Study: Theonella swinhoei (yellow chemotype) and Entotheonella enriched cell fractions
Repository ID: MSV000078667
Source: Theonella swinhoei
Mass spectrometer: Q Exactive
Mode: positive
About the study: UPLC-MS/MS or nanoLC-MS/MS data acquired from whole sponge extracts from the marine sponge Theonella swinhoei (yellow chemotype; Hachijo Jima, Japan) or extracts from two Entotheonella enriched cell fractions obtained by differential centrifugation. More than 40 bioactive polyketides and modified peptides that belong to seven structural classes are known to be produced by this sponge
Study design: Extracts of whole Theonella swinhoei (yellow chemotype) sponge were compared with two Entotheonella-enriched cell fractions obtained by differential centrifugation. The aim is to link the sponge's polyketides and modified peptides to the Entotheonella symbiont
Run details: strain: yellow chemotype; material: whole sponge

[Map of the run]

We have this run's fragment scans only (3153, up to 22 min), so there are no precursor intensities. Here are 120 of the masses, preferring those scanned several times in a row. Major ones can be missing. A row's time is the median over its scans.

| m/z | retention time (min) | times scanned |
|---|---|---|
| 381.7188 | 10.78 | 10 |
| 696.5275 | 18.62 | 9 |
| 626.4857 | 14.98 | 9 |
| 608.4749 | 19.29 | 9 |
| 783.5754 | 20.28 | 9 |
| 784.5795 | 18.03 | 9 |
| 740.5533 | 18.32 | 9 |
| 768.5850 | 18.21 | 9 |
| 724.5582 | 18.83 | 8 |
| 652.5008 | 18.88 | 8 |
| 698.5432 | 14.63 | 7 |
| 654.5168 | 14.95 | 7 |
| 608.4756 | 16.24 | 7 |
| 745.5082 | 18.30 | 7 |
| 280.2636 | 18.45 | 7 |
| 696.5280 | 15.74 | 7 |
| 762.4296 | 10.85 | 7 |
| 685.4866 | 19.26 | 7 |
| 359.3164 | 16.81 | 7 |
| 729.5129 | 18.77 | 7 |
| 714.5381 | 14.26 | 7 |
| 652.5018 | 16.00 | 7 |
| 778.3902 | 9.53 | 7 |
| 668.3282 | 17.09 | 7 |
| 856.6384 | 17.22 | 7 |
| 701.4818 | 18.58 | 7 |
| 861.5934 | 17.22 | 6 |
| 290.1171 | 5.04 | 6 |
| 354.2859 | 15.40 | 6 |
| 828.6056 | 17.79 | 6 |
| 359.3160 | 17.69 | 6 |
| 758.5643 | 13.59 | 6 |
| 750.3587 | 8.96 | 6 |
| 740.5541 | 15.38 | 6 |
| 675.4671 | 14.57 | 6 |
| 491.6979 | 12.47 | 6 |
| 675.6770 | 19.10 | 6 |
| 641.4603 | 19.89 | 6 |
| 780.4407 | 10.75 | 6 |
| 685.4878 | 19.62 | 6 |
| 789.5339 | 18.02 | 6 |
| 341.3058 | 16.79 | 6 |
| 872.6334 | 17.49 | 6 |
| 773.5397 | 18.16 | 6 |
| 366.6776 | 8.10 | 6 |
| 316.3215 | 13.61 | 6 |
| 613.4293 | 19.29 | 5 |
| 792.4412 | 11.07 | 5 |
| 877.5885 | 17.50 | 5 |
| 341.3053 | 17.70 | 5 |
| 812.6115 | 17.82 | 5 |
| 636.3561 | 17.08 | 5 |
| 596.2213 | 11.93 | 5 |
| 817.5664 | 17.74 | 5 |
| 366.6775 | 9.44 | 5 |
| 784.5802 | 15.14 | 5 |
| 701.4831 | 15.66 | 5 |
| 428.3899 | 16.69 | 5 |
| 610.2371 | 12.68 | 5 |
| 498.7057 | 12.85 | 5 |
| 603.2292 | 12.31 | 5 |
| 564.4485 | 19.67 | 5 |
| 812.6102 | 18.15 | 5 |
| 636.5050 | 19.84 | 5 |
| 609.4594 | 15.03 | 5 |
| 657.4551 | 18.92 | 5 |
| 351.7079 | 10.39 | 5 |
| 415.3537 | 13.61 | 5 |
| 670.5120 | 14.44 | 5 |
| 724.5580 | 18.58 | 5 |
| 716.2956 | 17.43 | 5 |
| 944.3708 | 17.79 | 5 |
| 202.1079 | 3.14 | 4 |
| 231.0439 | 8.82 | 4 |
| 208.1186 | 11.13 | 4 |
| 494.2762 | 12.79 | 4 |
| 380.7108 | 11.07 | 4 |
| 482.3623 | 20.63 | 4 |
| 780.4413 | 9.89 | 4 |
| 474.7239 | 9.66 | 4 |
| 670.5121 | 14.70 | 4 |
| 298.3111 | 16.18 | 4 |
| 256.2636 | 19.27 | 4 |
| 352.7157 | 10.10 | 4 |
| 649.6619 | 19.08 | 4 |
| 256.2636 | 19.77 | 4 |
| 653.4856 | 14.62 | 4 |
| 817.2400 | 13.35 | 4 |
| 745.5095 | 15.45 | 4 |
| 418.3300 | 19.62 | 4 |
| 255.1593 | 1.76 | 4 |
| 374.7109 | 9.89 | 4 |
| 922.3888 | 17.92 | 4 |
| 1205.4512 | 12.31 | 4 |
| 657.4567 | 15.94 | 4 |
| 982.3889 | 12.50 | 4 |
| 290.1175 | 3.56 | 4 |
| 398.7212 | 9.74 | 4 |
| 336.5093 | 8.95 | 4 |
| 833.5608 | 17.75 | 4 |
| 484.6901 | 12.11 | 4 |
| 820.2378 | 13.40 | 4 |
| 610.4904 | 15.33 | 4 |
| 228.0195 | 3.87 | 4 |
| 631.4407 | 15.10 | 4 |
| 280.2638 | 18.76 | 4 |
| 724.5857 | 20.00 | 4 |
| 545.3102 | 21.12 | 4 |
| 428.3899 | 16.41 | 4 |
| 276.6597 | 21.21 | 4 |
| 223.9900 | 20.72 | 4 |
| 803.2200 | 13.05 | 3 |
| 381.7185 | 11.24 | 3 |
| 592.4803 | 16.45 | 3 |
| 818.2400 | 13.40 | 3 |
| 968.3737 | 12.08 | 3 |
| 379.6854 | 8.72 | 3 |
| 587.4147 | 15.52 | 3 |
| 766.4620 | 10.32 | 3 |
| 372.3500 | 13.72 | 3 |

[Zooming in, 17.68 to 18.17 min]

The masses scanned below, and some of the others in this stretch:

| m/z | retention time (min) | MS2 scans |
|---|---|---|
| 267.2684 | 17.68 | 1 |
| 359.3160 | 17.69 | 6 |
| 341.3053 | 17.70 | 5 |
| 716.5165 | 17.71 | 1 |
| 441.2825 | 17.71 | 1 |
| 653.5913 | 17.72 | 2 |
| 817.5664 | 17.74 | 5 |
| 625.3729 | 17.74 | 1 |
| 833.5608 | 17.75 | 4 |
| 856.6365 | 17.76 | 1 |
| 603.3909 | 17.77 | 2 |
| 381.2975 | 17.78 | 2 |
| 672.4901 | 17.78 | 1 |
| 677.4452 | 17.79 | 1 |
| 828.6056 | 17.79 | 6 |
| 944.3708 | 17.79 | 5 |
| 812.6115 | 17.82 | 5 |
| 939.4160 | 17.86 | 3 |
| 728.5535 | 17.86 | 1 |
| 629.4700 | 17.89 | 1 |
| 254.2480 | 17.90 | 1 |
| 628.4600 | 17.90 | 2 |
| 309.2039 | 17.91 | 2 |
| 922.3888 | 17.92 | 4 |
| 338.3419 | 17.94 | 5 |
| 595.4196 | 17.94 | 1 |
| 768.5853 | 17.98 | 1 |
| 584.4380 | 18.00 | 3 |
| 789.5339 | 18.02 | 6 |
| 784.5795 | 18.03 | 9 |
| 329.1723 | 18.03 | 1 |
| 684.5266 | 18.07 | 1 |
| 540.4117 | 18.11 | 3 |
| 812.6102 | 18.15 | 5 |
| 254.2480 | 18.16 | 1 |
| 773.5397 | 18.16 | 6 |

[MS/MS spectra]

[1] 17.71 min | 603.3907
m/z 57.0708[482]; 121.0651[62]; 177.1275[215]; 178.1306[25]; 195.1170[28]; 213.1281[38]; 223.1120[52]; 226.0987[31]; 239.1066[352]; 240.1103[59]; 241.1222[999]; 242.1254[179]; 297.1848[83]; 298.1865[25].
Fragments with one fitting formula: 121.0651 C8H9O+, 57.0708 C4H9+. Formula: undetermined. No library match.

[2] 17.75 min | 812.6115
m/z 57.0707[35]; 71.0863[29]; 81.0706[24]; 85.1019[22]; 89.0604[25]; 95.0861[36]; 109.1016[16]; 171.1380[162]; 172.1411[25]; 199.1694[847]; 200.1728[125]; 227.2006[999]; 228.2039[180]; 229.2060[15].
[M+NH4]+ of C42H82O13; probably CCCCCCCCCCCC(=O)OCCOCCOCCOCCOCCOCCOCCOCCOCCOCCOC(=O)CCCCCCCCC or a near isomer. Class: Glycerolipids.
Fragment ions: 171.1380 C10H19O2+ | 199.1694 C12H23O2+ | 227.2006 C14H27O2+

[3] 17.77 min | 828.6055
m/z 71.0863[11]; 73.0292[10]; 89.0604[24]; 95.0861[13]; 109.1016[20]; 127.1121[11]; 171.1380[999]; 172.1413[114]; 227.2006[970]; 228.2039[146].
[M+NH4]+ of C42H82O14; probably CCCCCCCCCCCC(=O)OCCOCCOCCOCCOCCOCCOCCOCCOCCOCCOCCOC(=O)CCCCCCC or a near isomer. Class: Glycerolipids.
Fragment ions: 171.1380 C10H19O2+ | 227.2006 C14H27O2+

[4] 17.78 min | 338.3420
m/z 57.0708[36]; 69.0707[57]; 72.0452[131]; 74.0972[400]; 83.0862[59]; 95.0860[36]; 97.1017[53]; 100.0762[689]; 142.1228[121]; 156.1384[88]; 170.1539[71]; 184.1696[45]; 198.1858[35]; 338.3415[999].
Ion formula C22H44NO+; adduct and structure open. Class: Fatty Acyls.
Fragment ions: 57.0708 C4H9+ | 69.0707 C5H9+ | 72.0452 C3H6NO+ | 74.0972 C4H12N+ | 83.0862 C6H11+ | 95.0860 C7H11+ | 97.1017 C7H13+ | 100.0762 C5H10NO+ | 142.1228 C8H16NO+ | 156.1384 C9H18NO+ | 170.1539 C10H20NO+ | 184.1696 C11H22NO+ | 198.1858 C12H24NO+ | 338.3415 C22H44NO+ precursor

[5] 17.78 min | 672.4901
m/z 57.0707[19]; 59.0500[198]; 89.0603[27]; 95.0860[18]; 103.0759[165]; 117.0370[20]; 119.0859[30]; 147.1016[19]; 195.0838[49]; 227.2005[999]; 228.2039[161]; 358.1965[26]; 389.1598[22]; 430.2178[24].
C33H70NO12+; most likely C33H66O12 as [M+NH4]+. No structure assigned. Class: Fatty Acyls.
Candidates for C33H66O12 [M+NH4]+, with the chance of each: CCCCCCCCCCCC(=O)OCCOCCOCCOCCOCCOCCOCCOCCOCCOCCOC: 0.61 | none of these: 0.39
Fragment ions: 59.0500 C3H7O+ | 103.0759 C5H11O2+ | 227.2005 C14H27O2+

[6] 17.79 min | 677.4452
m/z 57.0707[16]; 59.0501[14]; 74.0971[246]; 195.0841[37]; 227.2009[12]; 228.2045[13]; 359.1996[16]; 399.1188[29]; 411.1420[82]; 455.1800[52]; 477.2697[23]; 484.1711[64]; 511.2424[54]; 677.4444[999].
Comes out with scan 5, and together they fit one molecule, C33H66O12, as [M+NH4]+ there and [M+Na]+ here. That would make the ion C33H66NaO12+.

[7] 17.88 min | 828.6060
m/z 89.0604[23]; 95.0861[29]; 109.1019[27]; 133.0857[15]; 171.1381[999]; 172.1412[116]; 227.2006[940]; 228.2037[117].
[M+NH4]+ of C42H82O14; probably CCCCCCCCCCCC(=O)OCCOCCOCCOCCOCCOCCOCCOCCOCCOCCOCCOC(=O)CCCCCCC or a near isomer. Class: Glycerolipids.
Fragment ions: 171.1381 C10H19O2+ | 227.2006 C14H27O2+

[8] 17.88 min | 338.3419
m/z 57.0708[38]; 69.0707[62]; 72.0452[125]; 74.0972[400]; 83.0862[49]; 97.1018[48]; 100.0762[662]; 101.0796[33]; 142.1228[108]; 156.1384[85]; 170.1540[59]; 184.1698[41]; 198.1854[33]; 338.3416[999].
C22H44NO+; most likely C22H43NO as [M+H]+. No structure assigned. Class: Fatty Acyls.
Fragment ions: 57.0708 C4H9+ | 69.0707 C5H9+ | 72.0452 C3H6NO+ | 74.0972 C4H12N+ | 83.0862 C6H11+ | 97.1018 C7H13+ | 100.0762 C5H10NO+ | 142.1228 C8H16NO+ | 156.1384 C9H18NO+ | 170.1540 C10H20NO+ | 184.1698 C11H22NO+ | 198.1854 C12H24NO+ | 338.3416 C22H44NO+ precursor

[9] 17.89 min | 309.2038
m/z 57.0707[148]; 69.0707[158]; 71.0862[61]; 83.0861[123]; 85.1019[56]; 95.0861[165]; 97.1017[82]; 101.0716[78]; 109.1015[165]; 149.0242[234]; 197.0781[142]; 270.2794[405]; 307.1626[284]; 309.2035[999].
Tentative composition C16H30NaO4+. This scan alone may not settle the call.

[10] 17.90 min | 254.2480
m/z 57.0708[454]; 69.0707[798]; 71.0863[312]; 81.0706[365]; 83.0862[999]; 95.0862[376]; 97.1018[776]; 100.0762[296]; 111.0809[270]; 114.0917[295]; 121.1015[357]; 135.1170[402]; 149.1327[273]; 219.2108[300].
C16H32NO+; most likely C16H31NO as [M+H]+. No structure assigned. Class: Fatty Acyls.
Fragment ions: 57.0708 C4H9+ | 69.0707 C5H9+ | 71.0863 C5H11+ | 81.0706 C6H9+ | 83.0862 C6H11+ | 95.0862 C7H11+ | 97.1018 C7H13+ | 100.0762 C5H10NO+ | 111.0809 C7H11O+ | 114.0917 C6H12NO+ | 121.1015 C9H13+ | 135.1170 C10H15+ | 219.2108 C16H27+ (H2O + NH3 lost)

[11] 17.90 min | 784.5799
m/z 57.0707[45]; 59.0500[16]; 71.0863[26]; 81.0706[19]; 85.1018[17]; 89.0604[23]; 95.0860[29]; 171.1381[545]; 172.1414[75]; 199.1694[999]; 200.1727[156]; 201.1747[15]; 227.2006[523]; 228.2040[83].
Tentatively CCCCCCCCCCCC(=O)OCCOCCOCCOCCOCCOCCOCCOCCOCCOCCOC(=O)CCCCCCC or a related isomer (C40H78O13, [M+NH4]+). Class: Glycerolipids.
Fragment ions: 57.0707 C4H9+ | 171.1381 C10H19O2+ | 199.1694 C12H23O2+ | 227.2006 C14H27O2+

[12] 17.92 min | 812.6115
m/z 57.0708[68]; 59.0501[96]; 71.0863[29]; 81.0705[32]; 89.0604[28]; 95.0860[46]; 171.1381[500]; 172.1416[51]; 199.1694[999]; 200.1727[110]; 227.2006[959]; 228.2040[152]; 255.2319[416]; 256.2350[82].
C42H86NO13+; most likely C42H82O13 as [M+NH4]+. No structure assigned.
Candidates for C42H82O13 [M+NH4]+, with the chance of each: CCCCCCCCCCCC(=O)OCCOCCOCCOCCOCCOCCOCCOCCOCCOCCOC(=O)CCCCCCCCC: 0.32 | CCCCCCCCCCCCCC(=O)OCCOCCOCCOCCOCCOCCOCCOCCOCCOCCOC(=O)CCCCCCC (in silico): 0.09 | none of these: 0.59
Fragment ions: 57.0708 C4H9+ | 59.0501 C3H7O+ | 95.0860 C7H11+ | 171.1381 C10H19O2+ | 199.1694 C12H23O2+ | 227.2006 C14H27O2+ | 255.2319 C16H31O2+

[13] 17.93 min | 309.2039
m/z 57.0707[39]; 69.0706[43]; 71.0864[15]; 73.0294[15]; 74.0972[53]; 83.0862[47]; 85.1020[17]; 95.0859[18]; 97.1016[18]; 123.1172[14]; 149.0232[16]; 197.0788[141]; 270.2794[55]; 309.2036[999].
C16H30NaO4+; most likely C16H30O4 as [M+Na]+. No structure assigned. This scan alone may not settle the call.
Fragment ions: 57.0707 C4H9+ | 69.0706 C5H9+ | 71.0864 C5H11+ | 73.0294 C3H5O2+ | 83.0862 C6H11+ | 85.1020 C6H13+ | 95.0859 C7H11+ | 97.1016 C7H13+ | 123.1172 C9H15+ | 197.0788 C8H14NaO4+ | 309.2036 C16H30NaO4+ precursor

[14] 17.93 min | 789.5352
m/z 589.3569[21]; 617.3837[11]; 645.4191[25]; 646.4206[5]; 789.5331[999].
Comes out with scan 11, and together they fit one molecule, C40H78O13, as [M+NH4]+ there and [M+Na]+ here. Tentatively CCCCCCCCCCCC(=O)OCCOCCOCCOCCOCCOCCOCCOCCOCCOCCOC(=O)CCCCCCC or a related isomer (C40H78O13, [M+Na]+). Class: Glycerolipids. This ion alone may not settle the call.
Fragment ions: 589.3569 C28H54NaO11+ | 645.4191 C32H62NaO11+ | 789.5331 C40H78NaO13+ precursor

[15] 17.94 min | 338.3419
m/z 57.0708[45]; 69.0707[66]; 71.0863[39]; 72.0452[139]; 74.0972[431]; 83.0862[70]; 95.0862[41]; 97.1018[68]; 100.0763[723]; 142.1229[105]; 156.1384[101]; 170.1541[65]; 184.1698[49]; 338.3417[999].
C22H44NO+; most likely C22H43NO as [M+H]+. No structure assigned. Class: Fatty Acyls.
Fragment ions: 57.0708 C4H9+ | 69.0707 C5H9+ | 71.0863 C5H11+ | 72.0452 C3H6NO+ | 74.0972 C4H12N+ | 83.0862 C6H11+ | 95.0862 C7H11+ | 97.1018 C7H13+ | 100.0763 C5H10NO+ | 142.1229 C8H16NO+ | 156.1384 C9H18NO+ | 170.1541 C10H20NO+ | 184.1698 C11H22NO+ | 338.3417 C22H44NO+ precursor

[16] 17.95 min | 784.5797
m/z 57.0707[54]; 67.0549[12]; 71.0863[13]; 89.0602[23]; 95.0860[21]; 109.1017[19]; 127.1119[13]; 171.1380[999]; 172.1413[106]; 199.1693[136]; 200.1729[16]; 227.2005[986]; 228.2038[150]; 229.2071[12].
[M+NH4]+ of C40H78O13; probably CCCCCCCCCCCC(=O)OCCOCCOCCOCCOCCOCCOCCOCCOCCOCCOC(=O)CCCCCCC or a near isomer. Class: Glycerolipids.
Fragment ions: 57.0707 C4H9+ | 171.1380 C10H19O2+ | 199.1693 C12H23O2+ | 227.2005 C14H27O2+

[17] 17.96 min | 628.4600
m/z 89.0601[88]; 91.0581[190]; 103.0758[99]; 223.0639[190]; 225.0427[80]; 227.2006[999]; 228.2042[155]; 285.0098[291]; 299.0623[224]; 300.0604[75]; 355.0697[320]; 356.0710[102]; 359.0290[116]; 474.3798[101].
Fragments with one fitting formula: 103.0758 C5H11O2+, 89.0601 C4H9O2+. Formula: undetermined. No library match.

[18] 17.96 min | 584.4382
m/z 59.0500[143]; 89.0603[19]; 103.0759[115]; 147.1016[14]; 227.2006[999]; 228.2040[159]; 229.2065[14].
Tentatively CCCCCCCCCCCC(=O)OCCOCCOCCOCCOCCOCCOCCOCCOC or a related isomer (C29H58O10, [M+NH4]+). Class: Fatty Acyls.
Fragment ions: 59.0500 C3H7O+ | 103.0759 C5H11O2+ | 227.2006 C14H27O2+

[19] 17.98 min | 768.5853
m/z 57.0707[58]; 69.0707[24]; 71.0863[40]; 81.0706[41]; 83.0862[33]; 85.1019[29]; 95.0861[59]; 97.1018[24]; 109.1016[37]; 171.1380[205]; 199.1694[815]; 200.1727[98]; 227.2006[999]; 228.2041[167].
C40H82NO12+; most likely C40H78O12 as [M+NH4]+. No structure assigned. Class: Glycerolipids.
Candidates for C40H78O12 [M+NH4]+, with the chance of each: CCCCCCCCCCCC(=O)OCCOCCOCCOCCOCCOCCOCCOCCOCCOC(=O)CCCCCCCCC: 0.44 | CCCCCCCCCCCCCC(=O)OCCOCCOCCOCCOCCOCCOCCOCCOCCOC(=O)CCCCCCC (in silico): 0.08 | none of these: 0.48
Fragment ions: 57.0707 C4H9+ | 81.0706 C6H9+ | 95.0861 C7H11+ | 171.1380 C10H19O2+ | 199.1694 C12H23O2+ | 227.2006 C14H27O2+

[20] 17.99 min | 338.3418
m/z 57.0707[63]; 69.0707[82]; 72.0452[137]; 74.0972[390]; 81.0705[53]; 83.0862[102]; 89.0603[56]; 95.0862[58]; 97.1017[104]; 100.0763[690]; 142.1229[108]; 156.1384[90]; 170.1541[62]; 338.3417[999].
C22H44NO+; most likely C22H43NO as [M+H]+. No structure assigned. Class: Fatty Acyls.
Fragment ions: 57.0707 C4H9+ | 69.0707 C5H9+ | 72.0452 C3H6NO+ | 74.0972 C4H12N+ | 81.0705 C6H9+ | 83.0862 C6H11+ | 95.0862 C7H11+ | 97.1017 C7H13+ | 100.0763 C5H10NO+ | 142.1229 C8H16NO+ | 156.1384 C9H18NO+ | 170.1541 C10H20NO+ | 338.3417 C22H44NO+ precursor

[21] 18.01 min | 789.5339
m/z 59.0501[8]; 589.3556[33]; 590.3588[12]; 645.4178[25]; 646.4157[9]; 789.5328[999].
Comes out with scan 16, and together they fit one molecule, C40H78O13, as [M+NH4]+ there and [M+Na]+ here. The ion is then C40H78NaO13+.

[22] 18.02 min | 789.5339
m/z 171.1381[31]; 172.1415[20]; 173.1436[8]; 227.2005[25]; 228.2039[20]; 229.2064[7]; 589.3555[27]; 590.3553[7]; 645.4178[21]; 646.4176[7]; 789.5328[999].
Comes out with scan 16, and the two masses fit one molecule, C40H78O13, as [M+NH4]+ there and [M+Na]+ here. So this ion is probably C40H78NaO13+.

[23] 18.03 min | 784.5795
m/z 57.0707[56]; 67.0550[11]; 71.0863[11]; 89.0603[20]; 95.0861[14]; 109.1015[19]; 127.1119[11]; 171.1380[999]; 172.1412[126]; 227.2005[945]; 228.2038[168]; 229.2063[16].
[M+NH4]+ of C40H78O13; probably CCCCCCCCCCCC(=O)OCCOCCOCCOCCOCCOCCOCCOCCOCCOCCOC(=O)CCCCCCC or a near isomer. Class: Glycerolipids.
Fragment ions: 57.0707 C4H9+ | 171.1380 C10H19O2+ | 227.2005 C14H27O2+

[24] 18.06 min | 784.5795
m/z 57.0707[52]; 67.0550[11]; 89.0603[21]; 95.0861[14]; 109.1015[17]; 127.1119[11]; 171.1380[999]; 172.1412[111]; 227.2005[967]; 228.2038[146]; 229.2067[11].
[M+NH4]+ of C40H78O13; probably CCCCCCCCCCCC(=O)OCCOCCOCCOCCOCCOCCOCCOCCOCCOCCOC(=O)CCCCCCC or a near isomer. Class: Glycerolipids.
Fragment ions: 57.0707 C4H9+ | 171.1380 C10H19O2+ | 227.2005 C14H27O2+

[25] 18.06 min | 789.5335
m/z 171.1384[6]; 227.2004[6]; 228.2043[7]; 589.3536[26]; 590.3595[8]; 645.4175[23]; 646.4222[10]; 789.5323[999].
Comes out with scan 16, and the two masses fit one molecule, C40H78O13, as [M+NH4]+ there and [M+Na]+ here. The ion is then C40H78NaO13+.

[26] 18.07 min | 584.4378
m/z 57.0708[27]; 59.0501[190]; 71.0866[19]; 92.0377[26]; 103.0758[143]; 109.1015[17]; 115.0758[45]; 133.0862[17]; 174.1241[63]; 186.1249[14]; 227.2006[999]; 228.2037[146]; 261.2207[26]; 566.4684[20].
Tentatively CCCCCCCCCCCC(=O)OCCOCCOCCOCCOCCOCCOCCOCCOC or a related isomer (C29H58O10, [M+NH4]+). Class: Fatty Acyls.
Fragment ions: 59.0501 C3H7O+ | 103.0758 C5H11O2+ | 115.0758 C6H11O2+ | 227.2006 C14H27O2+

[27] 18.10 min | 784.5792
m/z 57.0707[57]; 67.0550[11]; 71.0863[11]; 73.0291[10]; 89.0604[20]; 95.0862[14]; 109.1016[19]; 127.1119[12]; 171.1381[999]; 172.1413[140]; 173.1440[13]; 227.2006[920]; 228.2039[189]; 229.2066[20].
[M+NH4]+ of C40H78O13; probably CCCCCCCCCCCC(=O)OCCOCCOCCOCCOCCOCCOCCOCCOCCOCCOC(=O)CCCCCCC or a near isomer. Class: Glycerolipids.
Fragment ions: 57.0707 C4H9+ | 171.1381 C10H19O2+ | 227.2006 C14H27O2+

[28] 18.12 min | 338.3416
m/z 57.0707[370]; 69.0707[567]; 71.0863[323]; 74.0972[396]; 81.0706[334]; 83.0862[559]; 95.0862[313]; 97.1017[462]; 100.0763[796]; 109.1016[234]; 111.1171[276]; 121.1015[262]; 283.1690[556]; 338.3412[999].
C22H43NO, [M+H]+: FA 22:1 amide or an isomer (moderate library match). (fatty acid amide).
Fragment ions: 57.0707 C4H9+ | 69.0707 C5H9+ | 71.0863 C5H11+ | 81.0706 C6H9+ | 83.0862 C6H11+ | 95.0862 C7H11+ | 97.1017 C7H13+ | 100.0763 C5H10NO+ | 109.1016 C8H13+ | 111.1171 C8H15+ | 121.1015 C9H13+ | 338.3412 C22H44NO+ precursor

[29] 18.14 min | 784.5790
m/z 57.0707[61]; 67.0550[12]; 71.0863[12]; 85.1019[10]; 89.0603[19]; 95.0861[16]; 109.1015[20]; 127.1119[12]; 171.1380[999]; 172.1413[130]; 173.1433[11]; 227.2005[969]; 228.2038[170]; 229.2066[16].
[M+NH4]+ of C40H78O13; probably CCCCCCCCCCCC(=O)OCCOCCOCCOCCOCCOCCOCCOCCOCCOCCOC(=O)CCCCCCC or a near isomer. Class: Glycerolipids.
Fragment ions: 57.0707 C4H9+ | 171.1380 C10H19O2+ | 227.2005 C14H27O2+

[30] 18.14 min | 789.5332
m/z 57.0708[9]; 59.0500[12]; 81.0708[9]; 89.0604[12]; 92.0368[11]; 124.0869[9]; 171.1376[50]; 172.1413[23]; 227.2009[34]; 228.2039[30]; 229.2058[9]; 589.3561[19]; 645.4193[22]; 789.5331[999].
Comes out with scan 16, and the two masses fit one molecule, C40H78O13, as [M+NH4]+ there and [M+Na]+ here. Tentatively CCCCCCCCCCCC(=O)OCCOCCOCCOCCOCCOCCOCCOCCOCCOCCOC(=O)CCCCCCC or a related isomer (C40H78O13, [M+Na]+). This ion alone may not settle the call.
Fragment ions: 57.0708 C4H9+ | 59.0500 C3H7O+ | 81.0708 C6H9+ | 89.0604 C4H9O2+ | 171.1376 C10H19O2+ | 227.2009 C14H27O2+ | 589.3561 C28H54NaO11+ | 645.4193 C32H62NaO11+ | 789.5331 C40H78NaO13+ precursor

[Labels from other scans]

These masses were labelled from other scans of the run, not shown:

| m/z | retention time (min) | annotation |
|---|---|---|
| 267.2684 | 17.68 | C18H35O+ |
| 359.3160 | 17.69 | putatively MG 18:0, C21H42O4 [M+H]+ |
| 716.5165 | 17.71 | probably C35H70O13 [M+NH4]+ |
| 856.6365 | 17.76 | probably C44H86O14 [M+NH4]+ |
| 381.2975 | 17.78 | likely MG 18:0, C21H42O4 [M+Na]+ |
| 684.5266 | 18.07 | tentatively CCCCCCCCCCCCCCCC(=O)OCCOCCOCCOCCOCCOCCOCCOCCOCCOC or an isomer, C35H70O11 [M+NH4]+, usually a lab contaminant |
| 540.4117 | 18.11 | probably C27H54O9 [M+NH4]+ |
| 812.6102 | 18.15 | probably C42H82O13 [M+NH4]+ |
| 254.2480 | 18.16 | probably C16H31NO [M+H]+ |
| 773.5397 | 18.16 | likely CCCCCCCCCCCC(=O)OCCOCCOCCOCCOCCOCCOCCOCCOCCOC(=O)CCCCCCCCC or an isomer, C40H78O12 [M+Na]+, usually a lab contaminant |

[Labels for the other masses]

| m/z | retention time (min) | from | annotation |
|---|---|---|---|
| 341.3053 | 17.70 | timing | probably [M+H-H2O]+ of the molecule that gives 359.3160 (putatively MG 18:0) |
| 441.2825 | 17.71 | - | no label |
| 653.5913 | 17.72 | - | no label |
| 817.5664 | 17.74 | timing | probably [M+Na]+ of the molecule that gives 812.6115 (C42H82O13), usually a lab contaminant |
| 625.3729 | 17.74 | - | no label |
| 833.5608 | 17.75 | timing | probably [M+Na]+ of the molecule that gives 828.6056 (C42H82O14), usually a lab contaminant |
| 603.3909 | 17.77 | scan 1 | no label |
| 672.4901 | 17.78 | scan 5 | probably C33H66O12 [M+NH4]+ |
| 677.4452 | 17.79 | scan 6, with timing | probably [M+Na]+ of the molecule that gives 672.4901 (C33H66O12) |
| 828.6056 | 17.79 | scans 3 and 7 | likely CCCCCCCCCCCC(=O)OCCOCCOCCOCCOCCOCCOCCOCCOCCOCCOCCOC(=O)CCCCCCC or an isomer, C42H82O14 [M+NH4]+, usually a lab contaminant |
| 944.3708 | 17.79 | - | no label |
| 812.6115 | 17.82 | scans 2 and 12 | likely CCCCCCCCCCCC(=O)OCCOCCOCCOCCOCCOCCOCCOCCOCCOCCOC(=O)CCCCCCCCC or an isomer, C42H82O13 [M+NH4]+, usually a lab contaminant |
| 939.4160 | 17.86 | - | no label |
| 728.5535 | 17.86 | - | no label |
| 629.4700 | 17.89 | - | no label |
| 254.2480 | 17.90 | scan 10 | probably C16H31NO [M+H]+ |
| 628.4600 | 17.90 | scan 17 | no label |
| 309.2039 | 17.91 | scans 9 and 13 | probably C16H30O4 [M+Na]+ |
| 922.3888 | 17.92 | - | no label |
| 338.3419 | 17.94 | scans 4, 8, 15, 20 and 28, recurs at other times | tentatively FA 22:1 amide or an isomer, C22H43NO [M+H]+, usually a lab contaminant (perhaps background, or a peak's tail) |
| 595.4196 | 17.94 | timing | probably [2M+Na]+ of the molecule that gives 309.2039 (C16H30O4) |
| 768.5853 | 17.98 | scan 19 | probably C40H78O12 [M+NH4]+ |
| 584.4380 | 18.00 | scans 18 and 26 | tentatively CCCCCCCCCCCC(=O)OCCOCCOCCOCCOCCOCCOCCOCCOC or an isomer, C29H58O10 [M+NH4]+, usually a lab contaminant |
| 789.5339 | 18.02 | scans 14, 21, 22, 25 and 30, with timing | probably [M+Na]+ of the molecule that gives 784.5795 (C40H78O13), usually a lab contaminant |
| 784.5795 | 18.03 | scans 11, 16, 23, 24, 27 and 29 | likely CCCCCCCCCCCC(=O)OCCOCCOCCOCCOCCOCCOCCOCCOCCOCCOC(=O)CCCCCCC or an isomer, C40H78O13 [M+NH4]+, usually a lab contaminant |
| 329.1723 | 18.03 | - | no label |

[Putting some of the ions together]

- At 17.69 min, 2 masses probably come from one molecule, putatively MG 18:0 (C21H42O4): 359.3160 [M+H]+ and 341.3053 [M+H-H2O]+.
- At 17.78 min, 2 masses probably come from one molecule, C33H66O12: 672.4901 [M+NH4]+ and 677.4452 [M+Na]+.
- At 17.79 min, 2 masses probably come from one molecule, likely CCCCCCCCCCCC(=O)OCCOCCOCCOCCOCCOCCOCCOCCOCCOCCOCCOC(=O)CCCCCCC or an isomer (C42H82O14), usually a lab contaminant: 828.6056 [M+NH4]+ and 833.5608 [M+Na]+.
- At 17.82 min, 2 masses probably come from one molecule, likely CCCCCCCCCCCC(=O)OCCOCCOCCOCCOCCOCCOCCOCCOCCOCCOC(=O)CCCCCCCCC or an isomer (C42H82O13), usually a lab contaminant: 812.6115 [M+NH4]+ and 817.5664 [M+Na]+.
- At 17.91 min, 2 masses probably come from one molecule, C16H30O4: 309.2039 [M+Na]+ and 595.4196 [2M+Na]+.
- At 18.03 min, 2 masses probably come from one molecule, likely CCCCCCCCCCCC(=O)OCCOCCOCCOCCOCCOCCOCCOCCOCCOCCOC(=O)CCCCCCC or an isomer (C40H78O13), usually a lab contaminant: 784.5795 [M+NH4]+ and 789.5339 [M+Na]+.